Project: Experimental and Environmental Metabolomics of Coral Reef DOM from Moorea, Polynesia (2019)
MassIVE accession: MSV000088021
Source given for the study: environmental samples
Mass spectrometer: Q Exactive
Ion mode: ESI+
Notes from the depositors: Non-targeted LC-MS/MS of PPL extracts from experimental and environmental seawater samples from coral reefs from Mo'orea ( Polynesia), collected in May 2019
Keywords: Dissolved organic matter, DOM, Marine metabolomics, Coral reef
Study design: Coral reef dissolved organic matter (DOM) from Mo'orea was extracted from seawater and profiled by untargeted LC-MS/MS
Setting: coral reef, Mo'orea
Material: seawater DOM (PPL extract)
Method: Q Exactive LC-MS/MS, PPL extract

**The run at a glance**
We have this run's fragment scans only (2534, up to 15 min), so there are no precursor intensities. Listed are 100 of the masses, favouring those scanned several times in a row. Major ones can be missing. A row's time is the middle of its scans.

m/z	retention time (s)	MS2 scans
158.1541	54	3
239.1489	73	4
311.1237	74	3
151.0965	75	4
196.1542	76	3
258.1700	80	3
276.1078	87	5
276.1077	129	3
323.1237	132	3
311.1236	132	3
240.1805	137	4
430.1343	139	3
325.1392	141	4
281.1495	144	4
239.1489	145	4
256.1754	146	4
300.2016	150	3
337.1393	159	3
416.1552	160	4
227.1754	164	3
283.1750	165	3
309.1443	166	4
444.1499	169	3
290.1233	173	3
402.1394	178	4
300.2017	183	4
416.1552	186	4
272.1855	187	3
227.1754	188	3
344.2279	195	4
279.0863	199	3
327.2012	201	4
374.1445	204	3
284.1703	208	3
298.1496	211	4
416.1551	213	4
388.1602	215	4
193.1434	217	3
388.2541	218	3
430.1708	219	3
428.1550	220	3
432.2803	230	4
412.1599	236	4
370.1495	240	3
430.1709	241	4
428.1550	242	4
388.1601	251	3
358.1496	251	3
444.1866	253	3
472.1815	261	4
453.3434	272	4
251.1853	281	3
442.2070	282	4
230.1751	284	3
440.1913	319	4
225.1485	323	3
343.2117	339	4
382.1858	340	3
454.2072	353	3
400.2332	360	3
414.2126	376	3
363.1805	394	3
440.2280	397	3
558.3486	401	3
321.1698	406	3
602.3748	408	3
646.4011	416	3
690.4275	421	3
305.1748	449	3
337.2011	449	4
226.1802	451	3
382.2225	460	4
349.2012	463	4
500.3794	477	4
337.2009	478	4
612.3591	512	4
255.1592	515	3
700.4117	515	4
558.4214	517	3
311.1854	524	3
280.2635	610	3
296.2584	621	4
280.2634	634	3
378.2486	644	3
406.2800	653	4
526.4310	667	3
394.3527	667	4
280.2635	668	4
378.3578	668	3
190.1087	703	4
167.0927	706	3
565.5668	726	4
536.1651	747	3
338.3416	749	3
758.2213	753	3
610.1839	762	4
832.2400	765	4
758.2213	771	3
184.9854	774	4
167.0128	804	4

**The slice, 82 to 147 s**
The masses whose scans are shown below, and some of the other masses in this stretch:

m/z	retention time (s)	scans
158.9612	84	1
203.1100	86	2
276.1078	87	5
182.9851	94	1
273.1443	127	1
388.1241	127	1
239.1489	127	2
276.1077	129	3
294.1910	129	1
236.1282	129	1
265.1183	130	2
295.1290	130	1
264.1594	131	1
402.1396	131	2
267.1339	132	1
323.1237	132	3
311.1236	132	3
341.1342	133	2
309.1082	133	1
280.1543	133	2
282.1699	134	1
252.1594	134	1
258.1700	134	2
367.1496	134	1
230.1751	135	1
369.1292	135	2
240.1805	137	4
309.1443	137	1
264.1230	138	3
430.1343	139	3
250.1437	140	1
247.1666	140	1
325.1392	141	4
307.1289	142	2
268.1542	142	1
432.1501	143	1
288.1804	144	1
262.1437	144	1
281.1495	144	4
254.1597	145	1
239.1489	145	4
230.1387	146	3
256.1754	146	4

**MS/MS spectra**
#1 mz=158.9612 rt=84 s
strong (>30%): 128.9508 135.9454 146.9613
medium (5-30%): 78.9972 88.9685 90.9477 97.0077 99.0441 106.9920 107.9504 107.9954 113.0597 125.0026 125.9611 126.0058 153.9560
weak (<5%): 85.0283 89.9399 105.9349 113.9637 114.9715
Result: Reads as iron adduct ion (FeC3H5NO3+).

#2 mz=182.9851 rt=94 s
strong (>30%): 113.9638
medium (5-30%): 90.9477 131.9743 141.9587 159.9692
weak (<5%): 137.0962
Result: Likely inorganic or metal-containing ion. This scan alone may not settle the call.

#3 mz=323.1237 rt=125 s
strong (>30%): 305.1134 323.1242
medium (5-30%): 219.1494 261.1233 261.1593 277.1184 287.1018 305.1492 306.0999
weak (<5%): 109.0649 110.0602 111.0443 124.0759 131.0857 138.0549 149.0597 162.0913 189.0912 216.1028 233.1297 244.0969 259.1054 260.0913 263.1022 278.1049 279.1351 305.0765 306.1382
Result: Ion formula C15H19N2O6+; adduct and structure open. This scan alone may not settle the call.
Fragment ions:
- 109.0649 C7H9O+
- 110.0602 C6H8NO+
- 111.0443 C6H7O2+
- 124.0759 C7H10NO+
- 131.0857 C10H11+
- 138.0549 C7H8NO2+
- 149.0597 C9H9O2+
- 162.0913 C10H12NO+
- 189.0912 C12H13O2+
- 216.1028 C13H14NO2+
- 244.0969 C14H14NO3+
- 259.1054 C11H17NO6+•
- 260.0913 C14H14NO4+
- 261.1233 C14H17N2O3+
- 263.1022 C13H15N2O4+
- 277.1184 C14H17N2O4+
- 287.1018 C15H15N2O4+
- 305.1134 C15H17N2O5+
- 323.1242 C15H19N2O6+ (precursor)

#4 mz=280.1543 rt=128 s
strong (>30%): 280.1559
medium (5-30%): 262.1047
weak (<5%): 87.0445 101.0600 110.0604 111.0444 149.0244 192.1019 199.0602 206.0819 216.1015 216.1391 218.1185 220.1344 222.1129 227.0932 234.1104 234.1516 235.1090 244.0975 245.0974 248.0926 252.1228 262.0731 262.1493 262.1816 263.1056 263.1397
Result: Ion formula C15H22NO4+; adduct and structure open. This scan alone may not settle the call.

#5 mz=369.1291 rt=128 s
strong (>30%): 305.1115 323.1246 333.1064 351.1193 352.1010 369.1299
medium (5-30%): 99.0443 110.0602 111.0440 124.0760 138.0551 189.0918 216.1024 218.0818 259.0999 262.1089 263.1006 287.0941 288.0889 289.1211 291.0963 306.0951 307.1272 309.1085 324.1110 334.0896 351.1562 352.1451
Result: Ion formula C16H21N2O8+; adduct and structure open. This scan alone may not settle the call.
Fragment ions:
- 99.0443 C5H7O2+
- 110.0602 C6H8NO+
- 111.0440 C6H7O2+
- 124.0760 C7H10NO+
- 138.0551 C7H8NO2+
- 189.0918 C12H13O2+
- 216.1024 C13H14NO2+
- 218.0818 C12H12NO3+
- 305.1115 C12H19NO8+•
- 309.1085 C14H17N2O6+
- 323.1246 C15H19N2O6+
- 351.1193 C16H19N2O7+
- 369.1299 C16H21N2O8+ (precursor)

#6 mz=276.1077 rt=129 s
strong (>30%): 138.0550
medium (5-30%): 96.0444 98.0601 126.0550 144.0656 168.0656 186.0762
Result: Ion formula C11H18NO7+; adduct and structure open. Class: Organooxygen compounds.
Fragment ions:
- 96.0444 C5H6NO+
- 98.0601 C5H8NO+
- 126.0550 C6H8NO2+
- 138.0550 C7H8NO2+
- 144.0656 C6H10NO3+
- 168.0656 C8H10NO3+
- 186.0762 C8H12NO4+

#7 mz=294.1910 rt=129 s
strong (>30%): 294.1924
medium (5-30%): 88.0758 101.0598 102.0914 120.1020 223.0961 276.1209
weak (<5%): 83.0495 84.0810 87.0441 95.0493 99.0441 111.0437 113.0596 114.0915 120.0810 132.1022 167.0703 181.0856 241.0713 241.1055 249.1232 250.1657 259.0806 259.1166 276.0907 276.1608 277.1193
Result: Tentative composition C13H28NO6+.
Fragment ions:
- 83.0495 C5H7O+
- 84.0810 C5H10N+
- 87.0441 C4H7O2+
- 88.0758 C4H10NO+
- 95.0493 C6H7O+
- 99.0441 C5H7O2+
- 101.0598 C5H9O2+
- 102.0914 C5H12NO+
- 111.0437 C6H7O2+
- 113.0596 C6H9O2+
- 114.0915 C6H12NO+
- 120.0810 C8H10N+
- 120.1020 C5H14NO2+
- 132.1022 C6H14NO2+
- 181.0856 C10H13O3+
- 250.1657 C11H24NO5+
- 294.1924 C13H28NO6+ (precursor)

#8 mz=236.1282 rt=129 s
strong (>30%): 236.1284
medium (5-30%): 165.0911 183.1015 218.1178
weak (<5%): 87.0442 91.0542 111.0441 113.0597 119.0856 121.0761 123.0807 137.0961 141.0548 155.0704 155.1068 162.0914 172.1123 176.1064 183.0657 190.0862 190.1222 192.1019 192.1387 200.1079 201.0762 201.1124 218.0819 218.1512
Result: Ion formula C13H18NO3+; adduct and structure open.
Fragment ions:
- 87.0442 C4H7O2+
- 91.0542 C7H7+
- 111.0441 C6H7O2+
- 113.0597 C6H9O2+
- 119.0856 C9H11+
- 123.0807 C8H11O+
- 137.0961 C9H13O+
- 141.0548 C7H9O3+
- 155.0704 C8H11O3+
- 155.1068 C9H15O2+
- 162.0914 C10H12NO+
- 165.0911 C10H13O2+
- 172.1123 C12H14N+
- 176.1064 C11H14NO+
- 183.1015 C10H15O3+
- 190.0862 C11H12NO2+
- 190.1222 C12H16NO+
- 192.1019 C11H14NO2+
- 192.1387 C12H18NO+
- 200.1079 C13H14NO+
- 218.1178 C13H16NO2+
- 236.1284 C13H18NO3+ (precursor)

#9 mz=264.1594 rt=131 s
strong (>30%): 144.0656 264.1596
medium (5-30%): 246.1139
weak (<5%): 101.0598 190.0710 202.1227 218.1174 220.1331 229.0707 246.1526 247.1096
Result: Ion formula C15H22NO3+; adduct and structure open.
Fragment ions:
- 144.0656 C6H10NO3+
- 218.1174 C13H16NO2+
- 220.1331 C13H18NO2+
- 264.1596 C15H22NO3+ (precursor)

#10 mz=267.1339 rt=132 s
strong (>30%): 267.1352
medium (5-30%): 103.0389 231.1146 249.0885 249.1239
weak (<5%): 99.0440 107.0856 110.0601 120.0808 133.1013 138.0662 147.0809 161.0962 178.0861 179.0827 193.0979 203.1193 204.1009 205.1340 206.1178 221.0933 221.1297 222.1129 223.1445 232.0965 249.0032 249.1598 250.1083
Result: Ion formula C13H19N2O4+; adduct and structure open.
Fragment ions:
- 99.0440 C5H7O2+
- 103.0389 C4H7O3+
- 107.0856 C8H11+
- 110.0601 C6H8NO+
- 120.0808 C8H10N+
- 133.1013 C10H13+
- 147.0809 C10H11O+
- 161.0962 C11H13O+
- 178.0861 C10H12NO2+
- 193.0979 C10H13N2O2+
- 205.1340 C12H17N2O+
- 206.1178 C12H16NO2+
- 222.1129 C12H16NO3+
- 223.1445 C12H19N2O2+
- 232.0965 C13H14NO3+
- 249.1239 C13H17N2O3+
- 250.1083 C13H16NO4+
- 267.1352 C13H19N2O4+ (precursor)

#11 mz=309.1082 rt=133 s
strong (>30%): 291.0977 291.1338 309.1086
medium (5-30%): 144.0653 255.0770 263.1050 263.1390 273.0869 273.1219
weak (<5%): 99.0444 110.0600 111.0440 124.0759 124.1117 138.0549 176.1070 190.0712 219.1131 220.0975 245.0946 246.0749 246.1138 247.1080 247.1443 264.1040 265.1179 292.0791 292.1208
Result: Ion C14H17N2O6+, likely [M+H]+ of C14H16N2O6; structure open.
Fragment ions:
- 99.0444 C5H7O2+
- 110.0600 C6H8NO+
- 111.0440 C6H7O2+
- 124.0759 C7H10NO+
- 124.1117 C8H14N+
- 138.0549 C7H8NO2+
- 144.0653 C6H10NO3+
- 176.1070 C11H14NO+
- 190.0712 C7H12NO5+
- 219.1131 C12H15N2O2+
- 220.0975 C12H14NO3+
- 247.1080 C13H15N2O3+
- 255.0770 C14H11N2O3+
- 265.1179 C13H17N2O4+
- 273.0869 C14H13N2O4+
- 291.0977 C14H15N2O5+
- 309.1086 C14H17N2O6+ (precursor)

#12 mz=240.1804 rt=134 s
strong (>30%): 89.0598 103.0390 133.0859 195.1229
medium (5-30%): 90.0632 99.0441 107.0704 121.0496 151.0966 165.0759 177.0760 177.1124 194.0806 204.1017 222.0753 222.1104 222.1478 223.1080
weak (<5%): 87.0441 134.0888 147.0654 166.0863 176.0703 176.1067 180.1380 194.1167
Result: Ion C10H26NO5+, likely [M+NH4]+ of C10H22O5; structure open.
Fragment ions:
- 87.0441 C4H7O2+
- 89.0598 C4H9O2+
- 99.0441 C5H7O2+
- 103.0390 C4H7O3+
- 107.0704 C4H11O3+
- 121.0496 C4H9O4+
- 151.0966 C6H15O4+
- 177.1124 C8H17O4+
- 195.1229 C8H19O5+

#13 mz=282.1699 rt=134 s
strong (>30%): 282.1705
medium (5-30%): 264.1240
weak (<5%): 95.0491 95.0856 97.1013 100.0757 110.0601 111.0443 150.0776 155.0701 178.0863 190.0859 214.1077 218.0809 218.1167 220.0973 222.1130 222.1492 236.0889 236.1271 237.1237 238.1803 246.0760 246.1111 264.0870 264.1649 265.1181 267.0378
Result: Tentative composition C15H24NO4+. This scan alone may not settle the call.

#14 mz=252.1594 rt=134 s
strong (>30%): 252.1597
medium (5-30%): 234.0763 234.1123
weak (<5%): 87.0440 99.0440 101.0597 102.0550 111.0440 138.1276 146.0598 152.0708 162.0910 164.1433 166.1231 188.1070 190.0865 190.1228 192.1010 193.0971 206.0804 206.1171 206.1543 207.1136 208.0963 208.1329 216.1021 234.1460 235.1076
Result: Tentative composition C14H22NO3+.

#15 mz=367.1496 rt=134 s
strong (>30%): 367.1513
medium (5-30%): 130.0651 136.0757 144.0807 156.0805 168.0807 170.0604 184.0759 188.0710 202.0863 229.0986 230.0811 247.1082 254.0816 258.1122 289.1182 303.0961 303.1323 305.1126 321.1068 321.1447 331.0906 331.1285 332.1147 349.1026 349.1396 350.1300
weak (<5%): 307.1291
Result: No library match. No formula scored well. Losses from the precursor: H2O to 349.1396, 2 H2O to 331.1285, CH2O2 to 321.1447, C2H6O to 321.1068. Fragments with one fitting formula: 156.0805 C11H10N+, 144.0807 C10H10N+, 136.0757 C8H10NO+, 130.0651 C9H8N+. Commonly read as 136.0757 (tyrosine immonium), 130.0651 (indole methylene), though other structures fit.

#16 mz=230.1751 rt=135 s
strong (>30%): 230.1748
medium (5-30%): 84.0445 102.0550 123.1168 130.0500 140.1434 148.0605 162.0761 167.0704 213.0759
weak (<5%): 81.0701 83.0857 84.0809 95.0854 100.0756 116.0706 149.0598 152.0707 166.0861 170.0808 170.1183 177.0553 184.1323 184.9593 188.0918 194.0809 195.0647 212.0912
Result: Ion C12H24NO3+, likely [M+H]+ of C12H23NO3; structure open.
Fragment ions:
- 81.0701 C6H9+
- 83.0857 C6H11+
- 84.0445 C4H6NO+
- 84.0809 C5H10N+
- 95.0854 C7H11+
- 100.0756 C5H10NO+
- 102.0550 C4H8NO2+
- 116.0706 C5H10NO2+
- 123.1168 C9H15+
- 130.0500 C5H8NO3+
- 140.1434 C9H18N+
- 170.1183 C9H16NO2+
- 230.1748 C12H24NO3+ (precursor)

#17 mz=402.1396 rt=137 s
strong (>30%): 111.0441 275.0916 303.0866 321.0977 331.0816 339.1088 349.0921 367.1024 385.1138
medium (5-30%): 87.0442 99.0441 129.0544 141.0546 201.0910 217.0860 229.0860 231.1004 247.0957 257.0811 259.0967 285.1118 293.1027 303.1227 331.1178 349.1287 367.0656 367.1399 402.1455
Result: Ion C17H24NO10+, likely [M+NH4]+ of C17H20O10; structure open.
Fragment ions:
- 87.0442 C4H7O2+
- 99.0441 C5H7O2+
- 111.0441 C6H7O2+
- 129.0544 C6H9O3+
- 141.0546 C7H9O3+
- 201.0910 C13H13O2+
- 217.0860 C13H13O3+
- 229.0860 C14H13O3+
- 247.0957 C14H15O4+
- 257.0811 C15H13O4+
- 259.0967 C15H15O4+
- 275.0916 C15H15O5+
- 293.1027 C15H17O6+
- 303.0866 C16H15O6+
- 321.0977 C16H17O7+
- 331.0816 C17H15O7+
- 349.0921 C17H17O8+
- 367.1024 C17H19O9+
- 385.1138 C17H21O10+

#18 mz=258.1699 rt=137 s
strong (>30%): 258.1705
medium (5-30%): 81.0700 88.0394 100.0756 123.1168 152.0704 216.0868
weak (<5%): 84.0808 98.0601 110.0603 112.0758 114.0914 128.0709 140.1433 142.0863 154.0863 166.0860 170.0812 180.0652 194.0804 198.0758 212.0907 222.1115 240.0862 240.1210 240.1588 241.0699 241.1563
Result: Tentative composition C13H24NO4+.
Fragment ions:
- 81.0700 C6H9+
- 84.0808 C5H10N+
- 88.0394 C3H6NO2+
- 98.0601 C5H8NO+
- 100.0756 C5H10NO+
- 110.0603 C6H8NO+
- 112.0758 C6H10NO+
- 114.0914 C6H12NO+
- 123.1168 C9H15+
- 128.0709 C6H10NO2+
- 140.1433 C9H18N+
- 142.0863 C7H12NO2+
- 154.0863 C8H12NO2+
- 170.0812 C8H12NO3+
- 240.1588 C13H22NO3+
- 258.1705 C13H24NO4+ (precursor)

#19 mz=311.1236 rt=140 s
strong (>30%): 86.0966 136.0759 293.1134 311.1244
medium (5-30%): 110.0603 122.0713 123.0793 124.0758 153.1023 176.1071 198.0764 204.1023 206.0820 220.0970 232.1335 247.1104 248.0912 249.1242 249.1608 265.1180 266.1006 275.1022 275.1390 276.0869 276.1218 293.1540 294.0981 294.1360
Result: Ion C14H19N2O6+, likely [M+H]+ of C14H18N2O6; structure open.
Fragment ions:
- 86.0966 C5H12N+
- 110.0603 C6H8NO+
- 124.0758 C7H10NO+
- 136.0759 C8H10NO+
- 153.1023 C8H13N2O+
- 176.1071 C11H14NO+
- 198.0764 C9H12NO4+
- 204.1023 C12H14NO2+
- 206.0820 C11H12NO3+
- 220.0970 C12H14NO3+
- 248.0912 C13H14NO4+
- 249.1242 C13H17N2O3+
- 265.1180 C13H17N2O4+
- 275.1022 C14H15N2O4+
- 276.0869 C14H14NO5+
- 293.1134 C14H17N2O5+
- 294.0981 C14H16NO6+
- 311.1244 C14H19N2O6+ (precursor)

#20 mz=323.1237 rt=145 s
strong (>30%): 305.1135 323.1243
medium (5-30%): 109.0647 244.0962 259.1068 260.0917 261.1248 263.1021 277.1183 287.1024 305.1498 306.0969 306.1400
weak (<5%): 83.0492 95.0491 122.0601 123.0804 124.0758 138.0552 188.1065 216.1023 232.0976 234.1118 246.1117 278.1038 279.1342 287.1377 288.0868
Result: Ion formula C15H19N2O6+; adduct and structure open.
Fragment ions:
- 83.0492 C5H7O+
- 95.0491 C6H7O+
- 109.0647 C7H9O+
- 122.0601 C7H8NO+
- 123.0804 C8H11O+
- 124.0758 C7H10NO+
- 138.0552 C7H8NO2+
- 188.1065 C12H14NO+
- 216.1023 C13H14NO2+
- 232.0976 C13H14NO3+
- 234.1118 C13H16NO3+
- 244.0962 C14H14NO3+
- 246.1117 C14H16NO3+
- 260.0917 C14H14NO4+
- 263.1021 C13H15N2O4+
- 277.1183 C14H17N2O4+
- 279.1342 C14H19N2O4+
- 287.1024 C15H15N2O4+
- 288.0868 C15H14NO5+
- 305.1135 C15H17N2O5+
- 306.0969 C15H16NO6+
- 323.1243 C15H19N2O6+ (precursor)

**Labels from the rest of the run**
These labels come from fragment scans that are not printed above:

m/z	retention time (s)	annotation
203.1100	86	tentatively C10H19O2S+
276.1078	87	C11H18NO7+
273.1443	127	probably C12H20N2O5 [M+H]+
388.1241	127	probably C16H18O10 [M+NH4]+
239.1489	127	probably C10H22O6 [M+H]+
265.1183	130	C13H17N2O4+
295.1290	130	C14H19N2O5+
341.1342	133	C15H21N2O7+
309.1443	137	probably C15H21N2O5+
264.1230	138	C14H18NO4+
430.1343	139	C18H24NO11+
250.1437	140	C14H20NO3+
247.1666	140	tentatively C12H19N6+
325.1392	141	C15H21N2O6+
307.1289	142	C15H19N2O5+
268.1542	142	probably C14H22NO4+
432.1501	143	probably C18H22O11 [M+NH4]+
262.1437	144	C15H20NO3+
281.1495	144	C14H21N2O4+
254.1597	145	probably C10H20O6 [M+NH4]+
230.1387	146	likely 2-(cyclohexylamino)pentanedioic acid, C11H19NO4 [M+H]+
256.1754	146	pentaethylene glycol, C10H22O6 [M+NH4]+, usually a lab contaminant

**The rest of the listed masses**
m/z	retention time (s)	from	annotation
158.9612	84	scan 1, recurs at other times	probably an iron adduct ion (perhaps background, or a peak's tail)
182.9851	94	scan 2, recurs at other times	probably an inorganic or metal-containing ion (perhaps background, or a peak's tail)
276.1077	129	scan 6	C11H18NO7+
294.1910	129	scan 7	tentatively C13H28NO6+
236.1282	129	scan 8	C13H18NO3+
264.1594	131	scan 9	C15H22NO3+
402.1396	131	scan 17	probably C17H20O10 [M+NH4]+
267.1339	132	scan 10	C13H19N2O4+
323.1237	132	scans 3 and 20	probably C15H19N2O6+
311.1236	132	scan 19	probably C14H18N2O6 [M+H]+
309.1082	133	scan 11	probably C14H16N2O6 [M+H]+
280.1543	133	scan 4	probably C15H22NO4+
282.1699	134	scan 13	tentatively C15H24NO4+
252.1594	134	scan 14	tentatively C14H22NO3+
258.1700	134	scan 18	tentatively C13H24NO4+
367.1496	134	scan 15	unknown
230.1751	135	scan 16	probably C12H23NO3 [M+H]+
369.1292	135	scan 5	probably C16H21N2O8+
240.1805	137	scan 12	probably C10H22O5 [M+NH4]+
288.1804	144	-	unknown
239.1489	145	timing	probably [M+H]+ of the molecule that gives 256.1754 (pentaethylene glycol), usually a lab contaminant

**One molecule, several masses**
- At 146 s, 2 masses probably come from one molecule, pentaethylene glycol (C10H22O6), usually a lab contaminant: 256.1754 [M+NH4]+ and 239.1489 [M+H]+.